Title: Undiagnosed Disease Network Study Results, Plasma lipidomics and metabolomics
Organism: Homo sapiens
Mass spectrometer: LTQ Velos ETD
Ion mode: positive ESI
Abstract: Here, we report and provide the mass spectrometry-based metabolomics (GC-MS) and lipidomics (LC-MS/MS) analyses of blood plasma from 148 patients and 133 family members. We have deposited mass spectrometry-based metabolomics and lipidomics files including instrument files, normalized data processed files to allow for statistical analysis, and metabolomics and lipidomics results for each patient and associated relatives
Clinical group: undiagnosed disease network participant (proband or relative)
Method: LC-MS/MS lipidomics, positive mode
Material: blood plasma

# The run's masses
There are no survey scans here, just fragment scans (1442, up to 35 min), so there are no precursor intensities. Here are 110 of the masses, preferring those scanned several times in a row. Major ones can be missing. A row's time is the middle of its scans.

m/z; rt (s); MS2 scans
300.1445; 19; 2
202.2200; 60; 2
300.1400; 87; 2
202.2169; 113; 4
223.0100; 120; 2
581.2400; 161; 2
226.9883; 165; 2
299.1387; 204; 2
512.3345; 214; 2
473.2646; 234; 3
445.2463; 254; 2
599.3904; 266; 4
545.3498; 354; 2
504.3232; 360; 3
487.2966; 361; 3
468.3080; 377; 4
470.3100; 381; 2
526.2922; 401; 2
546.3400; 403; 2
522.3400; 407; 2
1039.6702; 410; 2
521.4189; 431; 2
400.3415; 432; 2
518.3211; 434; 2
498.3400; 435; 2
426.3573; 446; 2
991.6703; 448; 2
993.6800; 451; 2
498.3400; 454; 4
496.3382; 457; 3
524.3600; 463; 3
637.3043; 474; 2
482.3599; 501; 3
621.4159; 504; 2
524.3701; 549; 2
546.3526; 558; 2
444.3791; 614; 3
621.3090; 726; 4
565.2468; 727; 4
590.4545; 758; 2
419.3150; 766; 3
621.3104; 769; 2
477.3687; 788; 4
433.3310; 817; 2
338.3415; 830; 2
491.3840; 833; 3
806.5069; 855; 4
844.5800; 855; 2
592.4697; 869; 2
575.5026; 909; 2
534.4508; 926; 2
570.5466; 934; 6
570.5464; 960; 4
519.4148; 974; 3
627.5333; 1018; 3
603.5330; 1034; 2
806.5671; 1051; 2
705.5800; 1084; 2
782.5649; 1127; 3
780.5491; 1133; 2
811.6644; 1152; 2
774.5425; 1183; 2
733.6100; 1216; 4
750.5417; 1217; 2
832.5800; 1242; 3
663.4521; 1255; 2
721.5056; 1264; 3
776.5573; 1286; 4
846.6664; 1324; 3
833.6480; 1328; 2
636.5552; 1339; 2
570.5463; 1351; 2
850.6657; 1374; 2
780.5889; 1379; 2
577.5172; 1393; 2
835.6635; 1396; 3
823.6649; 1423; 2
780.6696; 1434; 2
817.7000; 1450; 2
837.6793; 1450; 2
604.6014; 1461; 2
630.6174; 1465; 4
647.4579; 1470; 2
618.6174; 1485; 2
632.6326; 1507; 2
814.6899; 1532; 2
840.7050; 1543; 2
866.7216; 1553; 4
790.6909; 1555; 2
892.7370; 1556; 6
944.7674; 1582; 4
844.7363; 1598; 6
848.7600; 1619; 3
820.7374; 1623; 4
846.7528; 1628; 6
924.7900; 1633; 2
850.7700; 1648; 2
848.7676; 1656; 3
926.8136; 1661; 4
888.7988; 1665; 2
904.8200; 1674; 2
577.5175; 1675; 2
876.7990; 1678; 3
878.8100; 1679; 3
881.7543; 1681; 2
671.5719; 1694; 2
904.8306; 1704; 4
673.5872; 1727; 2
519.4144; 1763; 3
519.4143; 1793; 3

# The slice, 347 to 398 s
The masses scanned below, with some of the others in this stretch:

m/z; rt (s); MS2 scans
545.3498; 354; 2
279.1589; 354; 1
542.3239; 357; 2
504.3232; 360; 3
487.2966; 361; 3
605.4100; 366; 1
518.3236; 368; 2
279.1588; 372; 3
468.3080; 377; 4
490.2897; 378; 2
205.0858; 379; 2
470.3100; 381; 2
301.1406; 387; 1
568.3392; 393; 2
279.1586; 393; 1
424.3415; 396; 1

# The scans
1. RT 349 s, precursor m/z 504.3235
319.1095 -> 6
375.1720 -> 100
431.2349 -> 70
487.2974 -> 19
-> Ion formula probably C29H47NO4P+. (p = 0.59).
Peaks:
487.2974 C29H44O4P+ loss of NH3
431.2349 C25H36O4P+ loss of C4H11N
375.1720 C21H28O4P+ loss of C8H19N
319.1095 C17H20O4P+ loss of C12H27N
Candidates for C29H43O4P [M+NH4]+, with the chance of each:
CC(C)(C)c1cc2c(c(C(C)(C)C)c1)OP(=O)(O)Oc1c(cc(C(C)(C)C)cc1C(C)(C)C)C2 (47%)
not listed (53%)

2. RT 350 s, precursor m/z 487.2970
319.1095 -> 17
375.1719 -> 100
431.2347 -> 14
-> Tentatively CC(C)(C)c1cc2c(c(C(C)(C)C)c1)OP(=O)(O)Oc1c(cc(C(C)(C)C)cc1C(C)(C)C)C2 (C29H43O4P, [M+H]+). (p = 0.53).
Peaks:
431.2347 C25H36O4P+ loss of C4H8
375.1719 C21H28O4P+ loss of C8H16
319.1095 C17H20O4P+ loss of C12H24
Candidates for C29H43O4P [M+H]+, with the chance of each:
CC(C)(C)c1cc2c(c(C(C)(C)C)c1)OP(=O)(O)Oc1c(cc(C(C)(C)C)cc1C(C)(C)C)C2 (53%)
CC(C)(C)c1ccc2c(C(C)(C)C)c1Cc1c(C(C)(C)C)ccc(c1C(C)(C)C)OP(=O)(O)O2 (4%)
COP1(=O)Oc2c(cc(C(C)(C)C)cc2C(C)(C)C)-c2cc(C(C)(C)C)cc(C(C)(C)C)c2O1 (4%)
CC(C)(C)c1cc2c(c(C(C)(C)C)c1)Cc1c(cc(C(C)(C)C)cc1C(C)(C)C)OP(=O)(O)O2 (4%)
not listed (35%)

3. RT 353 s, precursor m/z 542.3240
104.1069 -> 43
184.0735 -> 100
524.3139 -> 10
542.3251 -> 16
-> LPC 20:5, C28H48NO7P, [M+H]+; lysophosphatidylcholine by its class-specific fragments. The chain is known only by its carbons and double bonds.
Peaks:
542.3251 C28H49NO7P+ (precursor)
524.3139 C28H47NO6P+ loss of H2O
184.0735 C5H15NO4P+
104.1069 C5H14NO+

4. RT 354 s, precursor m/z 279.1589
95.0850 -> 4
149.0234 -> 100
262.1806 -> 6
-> [M+H]+ of C16H22O4; a weak lead is Dibutyl phthalate, CCCCOC(=O)c1ccccc1C(=O)OCCCC or something close to it. (p = 0.51). Class: Benzene and substituted derivatives.
Peaks:
149.0234 C8H5O3+ loss of C8H18O

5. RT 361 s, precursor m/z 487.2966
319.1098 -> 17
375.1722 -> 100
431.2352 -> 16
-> Tentatively CC(C)(C)c1cc2c(c(C(C)(C)C)c1)OP(=O)(O)Oc1c(cc(C(C)(C)C)cc1C(C)(C)C)C2 (C29H43O4P, [M+H]+). (p = 0.54). Class: Organic phosphoric acids and derivatives.
Peaks:
431.2352 C25H36O4P+ loss of C4H8
375.1722 C21H28O4P+ loss of C8H16
319.1098 C17H20O4P+ loss of C12H24
Candidates for C29H43O4P [M+H]+, with the chance of each:
CC(C)(C)c1cc2c(c(C(C)(C)C)c1)OP(=O)(O)Oc1c(cc(C(C)(C)C)cc1C(C)(C)C)C2 (54%)
CC(C)(C)c1ccc2c(C(C)(C)C)c1Cc1c(C(C)(C)C)ccc(c1C(C)(C)C)OP(=O)(O)O2 (4%)
COP1(=O)Oc2c(cc(C(C)(C)C)cc2C(C)(C)C)-c2cc(C(C)(C)C)cc(C(C)(C)C)c2O1 (4%)
CC(C)(C)c1cc2c(c(C(C)(C)C)c1)Cc1c(cc(C(C)(C)C)cc1C(C)(C)C)OP(=O)(O)O2 (4%)
not listed (34%)

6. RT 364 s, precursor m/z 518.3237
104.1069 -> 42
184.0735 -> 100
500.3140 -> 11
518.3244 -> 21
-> Level 3: LPC 18:3 | C26H48NO7P | [M+H]+.
Peaks:
518.3244 C26H49NO7P+ (precursor)
500.3140 C26H47NO6P+ loss of H2O
184.0735 C5H15NO4P+
104.1069 C5H14NO+

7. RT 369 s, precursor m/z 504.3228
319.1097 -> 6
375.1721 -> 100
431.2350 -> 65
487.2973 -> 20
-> This mass peaks at the same time as that of scan 2, and the two masses fit one molecule, C29H43O4P, as [M+H]+ there and [M+NH4]+ here. The ion is then C29H47NO4P+.
Peaks:
487.2973 C29H44O4P+ loss of NH3
431.2350 C25H36O4P+ loss of C4H11N
375.1721 C21H28O4P+ loss of C8H19N
319.1097 C17H20O4P+ loss of C12H27N
Candidates for C29H43O4P [M+NH4]+, with the chance of each:
CC(C)(C)c1cc2c(c(C(C)(C)C)c1)OP(=O)(O)Oc1c(cc(C(C)(C)C)cc1C(C)(C)C)C2 (47%)
not listed (53%)

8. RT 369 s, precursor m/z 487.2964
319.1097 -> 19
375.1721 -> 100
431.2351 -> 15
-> Tentatively CC(C)(C)c1cc2c(c(C(C)(C)C)c1)OP(=O)(O)Oc1c(cc(C(C)(C)C)cc1C(C)(C)C)C2 (C29H43O4P, [M+H]+). (p = 0.54).
Peaks:
431.2351 C25H36O4P+ loss of C4H8
375.1721 C21H28O4P+ loss of C8H16
319.1097 C17H20O4P+ loss of C12H24
Candidates for C29H43O4P [M+H]+, with the chance of each:
CC(C)(C)c1cc2c(c(C(C)(C)C)c1)OP(=O)(O)Oc1c(cc(C(C)(C)C)cc1C(C)(C)C)C2 (54%)
CC(C)(C)c1ccc2c(C(C)(C)C)c1Cc1c(C(C)(C)C)ccc(c1C(C)(C)C)OP(=O)(O)O2 (4%)
COP1(=O)Oc2c(cc(C(C)(C)C)cc2C(C)(C)C)-c2cc(C(C)(C)C)cc(C(C)(C)C)c2O1 (4%)
CC(C)(C)c1cc2c(c(C(C)(C)C)c1)Cc1c(cc(C(C)(C)C)cc1C(C)(C)C)OP(=O)(O)O2 (4%)
not listed (34%)

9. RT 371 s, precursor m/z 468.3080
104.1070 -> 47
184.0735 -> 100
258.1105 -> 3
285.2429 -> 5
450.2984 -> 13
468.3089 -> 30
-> LPC 14:0, C22H46NO7P, [M+H]+; lysophosphatidylcholine by its class-specific fragments.
Peaks:
468.3089 C22H47NO7P+ (precursor)
450.2984 C22H45NO6P+ loss of H2O
285.2429 C17H33O3+ loss of C5H14NO4P
184.0735 C5H15NO4P+
104.1070 C5H14NO+

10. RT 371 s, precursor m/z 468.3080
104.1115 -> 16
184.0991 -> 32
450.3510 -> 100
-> Ion formula probably C22H47NO7P+. Much of the strong signal is not assigned to this ion.

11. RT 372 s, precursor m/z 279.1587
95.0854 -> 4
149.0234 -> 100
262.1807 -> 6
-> [M+H]+ of C16H22O4; a weak lead is Dibutyl phthalate, CCCCOC(=O)c1ccccc1C(=O)OCCCC or something close to it. (p = 0.52).
Peaks:
149.0234 C8H5O3+ loss of C8H18O

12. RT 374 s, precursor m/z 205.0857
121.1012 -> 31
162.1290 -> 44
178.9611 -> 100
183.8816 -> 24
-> Reads as inorganic or metal-containing ion. This scan alone may not settle the call. (p = 0.78)

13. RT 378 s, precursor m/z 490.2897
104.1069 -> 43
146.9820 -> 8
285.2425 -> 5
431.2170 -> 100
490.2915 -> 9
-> Elutes with scan 9, and the two masses fit one molecule, C22H46NO7P, as [M+H]+ there and [M+Na]+ here. Lipid LPC 14:0 (C22H46NO7P, [M+Na]+); chains and positions are not fixed. (p = 0.97).
Peaks:
490.2915 C22H46NNaO7P+ (precursor)
431.2170 C19H37NaO7P+ loss of C3H9N
285.2425 C17H33O3+
146.9820 C2H5NaO4P+
104.1069 C5H14NO+

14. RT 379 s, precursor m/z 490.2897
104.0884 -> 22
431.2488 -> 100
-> Comes out with scan 9, and together they fit one molecule, C22H46NO7P, as [M+H]+ there and [M+Na]+ here. So this ion is probably C22H46NNaO7P+.

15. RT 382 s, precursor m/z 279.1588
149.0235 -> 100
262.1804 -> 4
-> [M+H]+ of C16H22O4; a weak lead is Dibutyl phthalate, CCCCOC(=O)c1ccccc1C(=O)OCCCC or something close to it. (p = 0.52). Class: Benzene and substituted derivatives.
Peaks:
149.0235 C8H5O3+ loss of C8H18O

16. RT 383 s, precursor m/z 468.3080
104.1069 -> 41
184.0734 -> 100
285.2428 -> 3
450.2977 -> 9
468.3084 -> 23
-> Lipid: LPC 14:0 (C22H46NO7P, [M+H]+).
Peaks:
468.3084 C22H47NO7P+ (precursor)
450.2977 C22H45NO6P+ loss of H2O
184.0734 C5H15NO4P+
104.1069 C5H14NO+

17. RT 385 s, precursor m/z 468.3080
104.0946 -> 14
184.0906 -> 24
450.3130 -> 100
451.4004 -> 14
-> The ion is C22H47NO7P+. This scan alone may not settle the call. Much of the strong signal is not assigned to this ion.

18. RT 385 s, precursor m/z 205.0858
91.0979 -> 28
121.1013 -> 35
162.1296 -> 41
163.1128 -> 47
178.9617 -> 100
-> Ion formula probably C12H13O3+. This scan alone may not settle the call.

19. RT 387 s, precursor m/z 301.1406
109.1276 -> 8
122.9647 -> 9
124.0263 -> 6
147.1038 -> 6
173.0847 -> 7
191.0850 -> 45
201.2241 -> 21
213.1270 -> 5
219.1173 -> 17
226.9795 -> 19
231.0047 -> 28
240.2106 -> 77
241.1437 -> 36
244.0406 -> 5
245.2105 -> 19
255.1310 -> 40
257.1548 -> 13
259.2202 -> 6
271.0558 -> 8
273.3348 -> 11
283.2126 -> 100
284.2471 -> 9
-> The ion is C16H22NaO4+. Another ion of the same compound would help confirm this. Much of the strong signal is not assigned to this ion.

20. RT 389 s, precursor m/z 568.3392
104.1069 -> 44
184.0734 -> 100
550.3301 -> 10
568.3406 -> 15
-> Level 3: LPC 22:6 | C30H50NO7P | [M+H]+.
Peaks:
568.3406 C30H51NO7P+ (precursor)
550.3301 C30H49NO6P+ loss of H2O
184.0734 C5H15NO4P+
104.1069 C5H14NO+

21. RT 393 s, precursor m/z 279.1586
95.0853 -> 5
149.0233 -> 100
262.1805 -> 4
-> [M+H]+ of C16H22O4; a weak lead is Dibutyl phthalate, CCCCOC(=O)c1ccccc1C(=O)OCCCC or something close to it. (p = 0.52).
Peaks:
149.0233 C8H5O3+ loss of C8H18O
95.0853 C7H11+ loss of C9H12O4

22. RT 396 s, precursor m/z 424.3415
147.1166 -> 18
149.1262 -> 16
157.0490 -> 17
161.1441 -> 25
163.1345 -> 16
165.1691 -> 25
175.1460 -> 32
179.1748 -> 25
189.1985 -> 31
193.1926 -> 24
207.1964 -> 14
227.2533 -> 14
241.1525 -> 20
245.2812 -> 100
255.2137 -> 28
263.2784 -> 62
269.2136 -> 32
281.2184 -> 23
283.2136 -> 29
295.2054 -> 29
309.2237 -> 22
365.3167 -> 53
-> Ion formula probably C25H46NO4+.

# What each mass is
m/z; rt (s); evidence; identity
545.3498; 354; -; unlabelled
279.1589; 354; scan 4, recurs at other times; tentatively Dibutyl phthalate or an isomer, C16H22O4 [M+H]+, usually a lab contaminant (perhaps background, or a peak's tail)
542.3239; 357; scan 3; LPC 20:5, C28H48NO7P [M+H]+
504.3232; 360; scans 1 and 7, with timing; probably [M+NH4]+ of the molecule that gives 487.2966 (C29H43O4P), usually a lab contaminant
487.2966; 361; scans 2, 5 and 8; tentatively CC(C)(C)c1cc2c(c(C(C)(C)C)c1)OP(=O)(O)Oc1c(cc(C(C)(C)C)cc1C(C)(C)C)C2, C29H43O4P [M+H]+, usually a lab contaminant
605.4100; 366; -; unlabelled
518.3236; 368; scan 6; LPC 18:3, C26H48NO7P [M+H]+
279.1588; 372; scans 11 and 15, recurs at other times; tentatively Dibutyl phthalate or an isomer, C16H22O4 [M+H]+, usually a lab contaminant (perhaps background, or a peak's tail)
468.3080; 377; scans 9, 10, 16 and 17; LPC 14:0, C22H46NO7P [M+H]+
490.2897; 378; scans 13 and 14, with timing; probably [M+Na]+ of the molecule that gives 468.3080 (LPC 14:0)
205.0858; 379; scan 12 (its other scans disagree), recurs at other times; probably an inorganic or metal-containing ion (perhaps background, or a peak's tail)
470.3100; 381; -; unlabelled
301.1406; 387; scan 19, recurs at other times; probably C16H22NaO4+ (the spectrum may be mixed) (perhaps background, or a peak's tail)
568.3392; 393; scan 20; LPC 22:6, C30H50NO7P [M+H]+
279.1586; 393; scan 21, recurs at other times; tentatively Dibutyl phthalate or an isomer, C16H22O4 [M+H]+, usually a lab contaminant (perhaps background, or a peak's tail)
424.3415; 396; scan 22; tentatively C25H46NO4+

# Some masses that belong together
- At 361 s, 2 masses probably come from one molecule, tentatively CC(C)(C)c1cc2c(c(C(C)(C)C)c1)OP(=O)(O)Oc1c(cc(C(C)(C)C)cc1C(C)(C)C)C2 (C29H43O4P), usually a lab contaminant: 487.2966 [M+H]+ and 504.3232 [M+NH4]+.
- At 377 s, 2 masses probably come from one molecule, LPC 14:0 (C22H46NO7P): 468.3080 [M+H]+ and 490.2897 [M+Na]+.